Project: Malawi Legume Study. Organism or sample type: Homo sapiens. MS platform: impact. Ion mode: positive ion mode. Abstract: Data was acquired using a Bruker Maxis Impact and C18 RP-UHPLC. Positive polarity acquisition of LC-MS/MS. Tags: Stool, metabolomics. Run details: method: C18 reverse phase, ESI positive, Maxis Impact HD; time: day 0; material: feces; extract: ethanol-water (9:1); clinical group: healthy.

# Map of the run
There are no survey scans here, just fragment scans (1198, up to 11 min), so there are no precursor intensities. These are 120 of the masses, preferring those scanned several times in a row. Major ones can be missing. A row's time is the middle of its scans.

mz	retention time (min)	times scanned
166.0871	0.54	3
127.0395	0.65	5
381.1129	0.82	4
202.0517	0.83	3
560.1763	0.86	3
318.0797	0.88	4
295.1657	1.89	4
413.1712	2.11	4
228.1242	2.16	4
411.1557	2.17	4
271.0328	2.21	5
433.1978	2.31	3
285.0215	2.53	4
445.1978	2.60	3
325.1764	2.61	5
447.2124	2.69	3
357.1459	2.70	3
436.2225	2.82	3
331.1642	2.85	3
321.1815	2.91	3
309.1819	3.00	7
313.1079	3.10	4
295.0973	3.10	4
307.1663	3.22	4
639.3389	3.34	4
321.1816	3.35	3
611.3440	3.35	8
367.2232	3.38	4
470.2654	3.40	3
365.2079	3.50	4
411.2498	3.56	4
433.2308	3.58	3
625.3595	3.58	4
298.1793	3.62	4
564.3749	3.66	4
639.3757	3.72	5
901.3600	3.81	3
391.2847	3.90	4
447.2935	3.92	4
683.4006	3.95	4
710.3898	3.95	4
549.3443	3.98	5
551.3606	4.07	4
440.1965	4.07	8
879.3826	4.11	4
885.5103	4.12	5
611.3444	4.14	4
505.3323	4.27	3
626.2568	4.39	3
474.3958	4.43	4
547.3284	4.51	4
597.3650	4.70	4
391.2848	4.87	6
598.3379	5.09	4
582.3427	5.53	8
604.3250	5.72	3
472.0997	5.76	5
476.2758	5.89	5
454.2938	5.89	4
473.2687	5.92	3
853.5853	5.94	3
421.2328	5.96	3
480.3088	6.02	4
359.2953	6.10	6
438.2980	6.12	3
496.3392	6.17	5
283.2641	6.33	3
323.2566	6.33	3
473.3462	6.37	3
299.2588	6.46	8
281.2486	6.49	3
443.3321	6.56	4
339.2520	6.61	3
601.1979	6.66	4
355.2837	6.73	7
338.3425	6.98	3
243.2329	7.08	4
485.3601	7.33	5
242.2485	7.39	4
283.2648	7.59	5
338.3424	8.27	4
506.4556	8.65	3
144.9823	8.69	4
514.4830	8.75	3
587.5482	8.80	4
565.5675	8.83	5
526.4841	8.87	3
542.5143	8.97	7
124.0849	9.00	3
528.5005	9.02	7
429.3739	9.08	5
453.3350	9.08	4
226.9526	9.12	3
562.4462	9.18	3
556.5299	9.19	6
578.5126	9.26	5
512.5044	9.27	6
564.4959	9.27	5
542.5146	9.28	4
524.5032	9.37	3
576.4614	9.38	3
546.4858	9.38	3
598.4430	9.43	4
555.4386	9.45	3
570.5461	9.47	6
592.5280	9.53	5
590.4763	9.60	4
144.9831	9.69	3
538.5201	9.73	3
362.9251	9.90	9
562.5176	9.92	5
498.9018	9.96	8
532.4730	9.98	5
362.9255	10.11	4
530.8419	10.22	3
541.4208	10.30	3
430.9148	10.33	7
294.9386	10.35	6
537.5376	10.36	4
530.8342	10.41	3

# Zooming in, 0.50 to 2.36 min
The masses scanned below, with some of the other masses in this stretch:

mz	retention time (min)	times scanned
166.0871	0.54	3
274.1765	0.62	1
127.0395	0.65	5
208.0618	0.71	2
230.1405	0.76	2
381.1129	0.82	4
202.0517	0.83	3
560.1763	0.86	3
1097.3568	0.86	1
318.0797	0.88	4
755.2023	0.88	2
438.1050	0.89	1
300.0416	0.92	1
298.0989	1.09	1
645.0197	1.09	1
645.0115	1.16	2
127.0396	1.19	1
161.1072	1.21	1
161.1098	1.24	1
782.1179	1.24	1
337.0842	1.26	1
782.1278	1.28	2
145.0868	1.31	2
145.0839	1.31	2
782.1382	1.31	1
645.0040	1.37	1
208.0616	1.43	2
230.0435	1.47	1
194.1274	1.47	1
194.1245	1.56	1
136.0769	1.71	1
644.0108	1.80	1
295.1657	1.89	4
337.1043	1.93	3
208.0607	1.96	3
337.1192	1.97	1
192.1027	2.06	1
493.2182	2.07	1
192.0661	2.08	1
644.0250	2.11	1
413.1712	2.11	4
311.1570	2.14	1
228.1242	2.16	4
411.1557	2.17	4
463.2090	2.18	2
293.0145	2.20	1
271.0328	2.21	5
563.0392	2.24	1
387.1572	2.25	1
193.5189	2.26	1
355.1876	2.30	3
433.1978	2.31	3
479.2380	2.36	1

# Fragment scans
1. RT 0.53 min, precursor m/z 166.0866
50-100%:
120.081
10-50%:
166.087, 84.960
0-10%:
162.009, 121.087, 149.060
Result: [M+H]+ of C9H11NO2, probably Phenylalanine, NC(Cc1ccccc1)C(=O)O. This scan alone may not settle the call.
Peak formulas, by exact mass: 166.087 C9H12NO2+ (precursor); 149.060 C9H9O2+ (loss of NH3); 120.081 C8H10N+ phenylalanine immonium
Ranked candidates for C9H11NO2 [M+H]+: Phenylalanine, NC(Cc1ccccc1)C(=O)O (0.80); none of these (0.20)

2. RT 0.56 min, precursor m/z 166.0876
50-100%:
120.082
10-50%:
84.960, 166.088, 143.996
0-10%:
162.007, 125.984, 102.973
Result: Tentatively Phenylalanine, NC(Cc1ccccc1)C(=O)O (C9H11NO2, [M+H]+). This scan alone may not settle the call.
Peak formulas, by exact mass: 166.088 C9H12NO2+ (precursor); 120.082 C8H10N+ (loss of CH2O2)
Ranked candidates for C9H11NO2 [M+H]+: Phenylalanine, NC(Cc1ccccc1)C(=O)O (0.52); none of these (0.48)

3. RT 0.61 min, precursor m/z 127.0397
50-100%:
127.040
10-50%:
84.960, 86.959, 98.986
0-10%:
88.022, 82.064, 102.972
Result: Ion formula probably C6H7O3+. This scan alone may not settle the call.

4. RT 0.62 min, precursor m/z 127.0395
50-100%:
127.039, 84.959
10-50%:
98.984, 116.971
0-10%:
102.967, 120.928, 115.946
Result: Ion formula probably C6H7O3+. This scan alone may not settle the call.

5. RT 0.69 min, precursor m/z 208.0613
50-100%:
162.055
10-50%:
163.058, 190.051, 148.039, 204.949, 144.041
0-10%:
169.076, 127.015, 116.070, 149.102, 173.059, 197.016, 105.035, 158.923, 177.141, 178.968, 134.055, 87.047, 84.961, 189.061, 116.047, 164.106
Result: Ion formula probably C10H10NO4+. This scan alone may not settle the call.
Peak formulas, by exact mass: 190.051 C10H8NO3+ (loss of H2O); 162.055 C9H8NO2+ (loss of CH2O2); 148.039 C8H6NO2+ (loss of C2H4O2); 105.035 C7H5O+ (loss of C3H5NO3)

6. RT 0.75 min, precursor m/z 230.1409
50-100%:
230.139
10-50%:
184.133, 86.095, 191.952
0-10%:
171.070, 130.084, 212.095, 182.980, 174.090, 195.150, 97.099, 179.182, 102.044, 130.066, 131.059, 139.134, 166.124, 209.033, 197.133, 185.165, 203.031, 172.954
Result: Ion formula C11H20NO4+; adduct and structure open. This scan alone may not settle the call.

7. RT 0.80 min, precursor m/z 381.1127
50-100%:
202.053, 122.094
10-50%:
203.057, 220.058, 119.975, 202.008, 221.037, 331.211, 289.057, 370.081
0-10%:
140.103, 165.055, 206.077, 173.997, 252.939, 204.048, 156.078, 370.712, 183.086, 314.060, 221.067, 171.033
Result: [2M+Na]+ of C6H13NO3S, probably Cyclamate, O=S(=O)(O)NC1CCCCC1. Another ion of the same compound would help confirm this.
Peak formulas, by exact mass: 289.057 C12H17O4S2+; 221.067 C9H17O2S2+ (loss of C3H9N2NaO4); 202.053 C8H12NO3S+; 183.086 C6H15O6+ (loss of C6H11N2NaS2); 171.033 C4H11O5S+; 165.055 C9H9O3+; 122.094 C6H13NNa+; 119.975 C2H2NO3S+

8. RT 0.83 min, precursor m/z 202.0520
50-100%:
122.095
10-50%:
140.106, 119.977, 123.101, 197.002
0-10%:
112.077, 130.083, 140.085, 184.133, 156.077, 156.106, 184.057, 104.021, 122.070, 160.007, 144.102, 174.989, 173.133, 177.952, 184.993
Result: Appears at about the same time as scan 7, and together they fit one molecule, C6H13NO3S, as [2M+Na]+ there and [M+Na]+ here. Tentatively Cyclamate, O=S(=O)(O)NC1CCCCC1 (C6H13NO3S, [M+Na]+). Likely class: Organic sulfuric acids and derivatives. This scan alone may not settle the call.
Peak formulas, by exact mass: 122.095 C6H13NNa+ (loss of SO3)
Ranked candidates for C6H13NO3S [M+Na]+: Cyclamate, O=S(=O)(O)NC1CCCCC1 (0.59); none of these (0.41)

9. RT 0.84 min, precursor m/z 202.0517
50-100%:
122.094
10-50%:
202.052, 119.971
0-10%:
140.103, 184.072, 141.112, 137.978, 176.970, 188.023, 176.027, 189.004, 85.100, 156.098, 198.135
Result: Elutes with scan 7, and the two masses fit one molecule, C6H13NO3S, as [2M+Na]+ there and [M+Na]+ here. Tentatively Cyclamate, O=S(=O)(O)NC1CCCCC1 (C6H13NO3S, [M+Na]+). This scan alone may not settle the call.
Peak formulas, by exact mass: 202.052 C6H13NNaO3S+ (precursor); 122.094 C6H13NNa+ (loss of SO3); 85.100 C6H13+ (loss of NNaO3S)
Ranked candidates for C6H13NO3S [M+Na]+: Cyclamate, O=S(=O)(O)NC1CCCCC1 (0.59); none of these (0.41)

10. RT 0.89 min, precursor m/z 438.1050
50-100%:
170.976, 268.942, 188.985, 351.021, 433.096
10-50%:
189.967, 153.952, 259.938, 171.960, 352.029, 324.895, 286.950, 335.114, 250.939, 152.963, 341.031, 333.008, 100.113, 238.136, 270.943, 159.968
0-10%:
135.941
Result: Fragments with one fitting formula: 100.113 C6H14N+. No confident formula. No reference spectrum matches.

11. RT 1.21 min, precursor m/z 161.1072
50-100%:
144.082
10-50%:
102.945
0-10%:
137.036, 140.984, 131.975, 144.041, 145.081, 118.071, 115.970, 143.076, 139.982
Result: C10H13N2+; most likely C10H12N2 as [M+H]+. No structure assigned. Likely class: Indoles and derivatives.
Peak formulas, by exact mass: 144.082 C10H10N+ (loss of NH3)
Ranked candidates for C10H12N2 [M+H]+: Tryptamine, NCCc1c[nH]c2ccccc12 (0.35); Anatabine, C1=CCC(c2cccnc2)NC1 (0.05); none of these (0.60)

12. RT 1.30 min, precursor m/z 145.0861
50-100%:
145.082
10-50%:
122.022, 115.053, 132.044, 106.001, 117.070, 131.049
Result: C7H13O3+; most likely C7H12O3 as [M+H]+. No structure assigned.

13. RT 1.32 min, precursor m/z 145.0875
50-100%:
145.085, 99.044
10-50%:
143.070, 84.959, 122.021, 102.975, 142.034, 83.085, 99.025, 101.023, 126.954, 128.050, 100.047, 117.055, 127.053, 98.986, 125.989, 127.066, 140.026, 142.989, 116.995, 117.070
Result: Neutral losses: C2H4 to 117.055. Fragments with one fitting formula: 117.070 C9H9+, 117.055 C5H9O3+, 101.023 C4H5O3+, 83.085 C6H11+. No confident formula. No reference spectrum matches.

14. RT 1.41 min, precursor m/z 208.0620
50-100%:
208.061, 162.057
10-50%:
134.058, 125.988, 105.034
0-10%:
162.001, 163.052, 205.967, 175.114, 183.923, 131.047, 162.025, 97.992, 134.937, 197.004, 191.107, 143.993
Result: Ion formula C10H10NO4+; adduct and structure open. This scan alone may not settle the call.

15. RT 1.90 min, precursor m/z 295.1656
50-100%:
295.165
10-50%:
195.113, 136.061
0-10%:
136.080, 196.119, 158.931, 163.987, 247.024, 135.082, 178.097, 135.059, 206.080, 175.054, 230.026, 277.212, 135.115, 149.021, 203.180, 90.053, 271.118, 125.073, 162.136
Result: Ion formula probably C15H23N2O4+.

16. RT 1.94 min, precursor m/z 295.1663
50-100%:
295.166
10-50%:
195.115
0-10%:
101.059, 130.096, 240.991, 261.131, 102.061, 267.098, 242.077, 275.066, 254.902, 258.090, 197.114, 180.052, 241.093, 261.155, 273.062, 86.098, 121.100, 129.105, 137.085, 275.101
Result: Ion formula C15H23N2O4+; adduct and structure open. This scan alone may not settle the call.

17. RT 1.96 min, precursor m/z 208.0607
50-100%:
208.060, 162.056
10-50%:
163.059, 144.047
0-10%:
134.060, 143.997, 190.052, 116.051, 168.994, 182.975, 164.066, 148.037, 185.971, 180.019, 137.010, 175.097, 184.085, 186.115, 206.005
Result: C10H10NO4+; most likely C10H9NO4 as [M+H]+. No structure assigned. This scan alone may not settle the call.
Peak formulas, by exact mass: 208.060 C10H10NO4+ (precursor); 162.056 C9H8NO2+ (loss of CH2O2); 134.060 C8H8NO+ (loss of C2H2O3)
Ranked candidates for C10H9NO4 [M+H]+: 2-(6-hydroxy-2-oxo-1,3-dihydroindol-3-yl)acetic acid, O=C(O)CC1C(=O)Nc2cc(O)ccc21 (0.07); 2-(7-hydroxy-2-oxo-1,3-dihydroindol-3-yl)acetic acid, O=C(O)CC1C(=O)Nc2c(O)cccc21 (0.06); 2-(5-hydroxy-2-oxo-1,3-dihydroindol-3-yl)acetic acid, O=C(O)CC1C(=O)Nc2ccc(O)cc21 (in silico) (0.04); none of these (0.83)

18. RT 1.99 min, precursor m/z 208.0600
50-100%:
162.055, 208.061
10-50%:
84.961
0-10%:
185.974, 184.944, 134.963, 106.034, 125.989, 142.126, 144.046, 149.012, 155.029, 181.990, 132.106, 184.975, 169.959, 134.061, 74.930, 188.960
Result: C10H10NO4+; most likely C10H9NO4 as [M+H]+. No structure assigned.
Peak formulas, by exact mass: 208.061 C10H10NO4+ (precursor); 162.055 C9H8NO2+ (loss of CH2O2); 134.061 C8H8NO+ (loss of C2H2O3)

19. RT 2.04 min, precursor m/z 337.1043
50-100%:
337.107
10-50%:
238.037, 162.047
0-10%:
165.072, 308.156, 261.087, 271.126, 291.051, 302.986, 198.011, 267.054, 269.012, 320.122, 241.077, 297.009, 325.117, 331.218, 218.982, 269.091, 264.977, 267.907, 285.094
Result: Ion formula probably C18H18NaO5+. Another ion of the same compound would help confirm this.

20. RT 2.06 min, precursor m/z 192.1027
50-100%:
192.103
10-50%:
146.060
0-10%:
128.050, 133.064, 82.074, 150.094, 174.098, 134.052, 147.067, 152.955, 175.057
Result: Ion formula C11H14NO2+; adduct and structure open.
Peak formulas, by exact mass: 192.103 C11H14NO2+ (precursor); 146.060 C9H8NO+ (loss of C2H6O); 133.064 C9H9O+ (loss of C2H5NO); 128.050 C9H6N+

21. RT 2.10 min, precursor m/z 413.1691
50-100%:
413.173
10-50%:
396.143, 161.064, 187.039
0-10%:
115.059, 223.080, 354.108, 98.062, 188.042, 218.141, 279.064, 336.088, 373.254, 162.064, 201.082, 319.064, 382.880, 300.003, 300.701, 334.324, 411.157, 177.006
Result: Neutral losses: NH3 to 396.143. Tentative formulas, best first: C14H29N4O8S+, score 0.18. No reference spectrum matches.

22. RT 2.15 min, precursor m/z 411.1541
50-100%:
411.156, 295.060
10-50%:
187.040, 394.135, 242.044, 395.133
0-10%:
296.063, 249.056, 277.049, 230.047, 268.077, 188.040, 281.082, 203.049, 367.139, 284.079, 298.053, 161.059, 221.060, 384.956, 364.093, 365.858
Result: Ion formula probably C22H23N2O6+.
Peak formulas, by exact mass: 411.156 C22H23N2O6+ (precursor); 295.060 C17H11O5+ (loss of C5H12N2O); 281.082 C17H13O4+ (loss of C5H10N2O2); 277.049 C17H9O4+ (loss of C5H14N2O2); 268.077 C19H10NO+; 249.056 C16H9O3+ (loss of C6H14N2O3); 242.044 C13H8NO4+ (loss of C9H15NO2); 221.060 C15H9O2+ (loss of C7H14N2O4); 187.040 C11H7O3+; 161.059 C10H9O2+

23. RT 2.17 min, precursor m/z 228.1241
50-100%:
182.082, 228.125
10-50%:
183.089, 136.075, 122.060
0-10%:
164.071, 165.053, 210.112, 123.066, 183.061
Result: C11H18NO4+; most likely C11H17NO4 as [M+H]+. No structure assigned.
Peak formulas, by exact mass: 228.125 C11H18NO4+ (precursor); 210.112 C11H16NO3+ (loss of H2O); 182.082 C9H12NO3+ (loss of C2H6O); 164.071 C9H10NO2+; 136.075 C8H10NO+ (loss of C3H8O3); 122.060 C7H8NO+ (loss of C4H10O3)

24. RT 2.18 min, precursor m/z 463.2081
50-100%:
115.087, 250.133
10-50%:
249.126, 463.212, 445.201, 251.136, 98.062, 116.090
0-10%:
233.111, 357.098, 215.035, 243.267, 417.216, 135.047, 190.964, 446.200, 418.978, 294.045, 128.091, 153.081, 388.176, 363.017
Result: Fragments with one fitting formula: 115.087 C5H11N2O+. Tentative formulas, best first: C19H32N6NaO4S+, score 0.38. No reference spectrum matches.

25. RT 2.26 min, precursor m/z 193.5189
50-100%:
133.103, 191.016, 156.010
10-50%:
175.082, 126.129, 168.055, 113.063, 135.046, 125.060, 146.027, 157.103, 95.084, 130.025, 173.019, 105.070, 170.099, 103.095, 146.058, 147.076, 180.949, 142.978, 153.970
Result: No confident formula. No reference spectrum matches.

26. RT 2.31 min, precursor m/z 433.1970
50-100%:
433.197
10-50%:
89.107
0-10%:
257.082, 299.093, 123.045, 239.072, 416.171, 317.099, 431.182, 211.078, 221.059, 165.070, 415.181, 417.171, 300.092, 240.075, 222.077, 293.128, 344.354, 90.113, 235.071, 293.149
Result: Neutral losses: NH3 to 416.171. Fragments with one fitting formula: 123.045 C7H7O2+, 89.107 C4H13N2+. Tentative formulas, best first: C26H29N2O2S+, score 0.12. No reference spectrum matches.

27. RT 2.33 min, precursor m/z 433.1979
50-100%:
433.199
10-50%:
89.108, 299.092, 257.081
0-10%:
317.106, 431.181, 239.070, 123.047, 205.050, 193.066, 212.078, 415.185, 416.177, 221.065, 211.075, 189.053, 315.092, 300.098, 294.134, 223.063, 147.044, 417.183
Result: Neutral losses: H2O to 415.185. Tentative formulas, best first: C22H29N2O7+, score 0.75. Top candidate: [M+H]+ of C22H28N2O7. Assuming C22H29N2O7+: fragment formulas: 415.185 C22H27N2O6+, 299.092 C17H15O5+, 294.134 C15H20NO5+, 257.081 C15H13O4+, 239.070 C15H11O3+, 221.065 C8H13O7+, 212.078 C6H14NO7+, 211.075 C14H11O2+, 205.050 C11H9O4+, 193.066 C14H9O+, 147.044 C9H7O2+, 89.108 C4H13N2+. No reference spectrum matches.

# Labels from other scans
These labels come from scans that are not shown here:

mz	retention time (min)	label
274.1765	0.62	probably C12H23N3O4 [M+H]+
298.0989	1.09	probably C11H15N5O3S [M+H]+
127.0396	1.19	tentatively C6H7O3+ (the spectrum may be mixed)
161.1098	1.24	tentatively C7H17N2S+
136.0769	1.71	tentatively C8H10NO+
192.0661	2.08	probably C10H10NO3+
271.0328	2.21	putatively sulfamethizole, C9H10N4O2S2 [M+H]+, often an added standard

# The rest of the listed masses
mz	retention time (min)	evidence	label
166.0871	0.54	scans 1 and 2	likely Phenylalanine, C9H11NO2 [M+H]+
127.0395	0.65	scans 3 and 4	tentatively C6H7O3+
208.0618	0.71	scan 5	tentatively C10H10NO4+
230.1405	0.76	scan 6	probably C11H20NO4+
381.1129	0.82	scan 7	likely Cyclamate, C6H13NO3S [2M+Na]+
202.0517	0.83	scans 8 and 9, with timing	probably [M+Na]+ of the molecule that gives 381.1129 (likely Cyclamate)
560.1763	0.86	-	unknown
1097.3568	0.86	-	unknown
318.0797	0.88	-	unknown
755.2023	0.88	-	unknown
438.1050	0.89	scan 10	unknown
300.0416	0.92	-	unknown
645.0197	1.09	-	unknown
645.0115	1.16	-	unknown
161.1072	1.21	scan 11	probably C10H12N2 [M+H]+
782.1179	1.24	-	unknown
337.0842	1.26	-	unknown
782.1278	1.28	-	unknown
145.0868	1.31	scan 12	probably C7H12O3 [M+H]+
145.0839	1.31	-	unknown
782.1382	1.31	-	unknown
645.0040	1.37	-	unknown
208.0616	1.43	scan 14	probably C10H10NO4+
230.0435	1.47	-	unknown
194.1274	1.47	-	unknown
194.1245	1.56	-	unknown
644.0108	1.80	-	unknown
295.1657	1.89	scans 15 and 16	tentatively C15H23N2O4+
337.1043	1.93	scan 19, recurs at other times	tentatively C18H18NaO5+ (perhaps background, or a peak's tail)
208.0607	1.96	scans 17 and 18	probably C10H9NO4 [M+H]+
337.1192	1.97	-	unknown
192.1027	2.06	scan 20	C11H14NO2+
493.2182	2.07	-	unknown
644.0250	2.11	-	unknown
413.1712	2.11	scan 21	unknown
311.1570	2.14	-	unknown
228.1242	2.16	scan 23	probably C11H17NO4 [M+H]+
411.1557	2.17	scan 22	tentatively C22H23N2O6+
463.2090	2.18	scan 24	unknown
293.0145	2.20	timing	probably [M+Na]+ of the molecule that gives 271.0328 (putatively sulfamethizole), often an added standard
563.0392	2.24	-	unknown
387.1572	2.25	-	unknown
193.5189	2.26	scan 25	unknown
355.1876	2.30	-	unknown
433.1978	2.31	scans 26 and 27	unknown
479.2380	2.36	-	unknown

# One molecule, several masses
- At 0.82 min, 2 masses probably come from one molecule, likely Cyclamate (C6H13NO3S): 381.1129 [2M+Na]+ and 202.0517 [M+Na]+.
- At 2.21 min, 2 masses probably come from one molecule, putatively sulfamethizole (C9H10N4O2S2), often an added standard: 271.0328 [M+H]+ and 293.0145 [M+Na]+.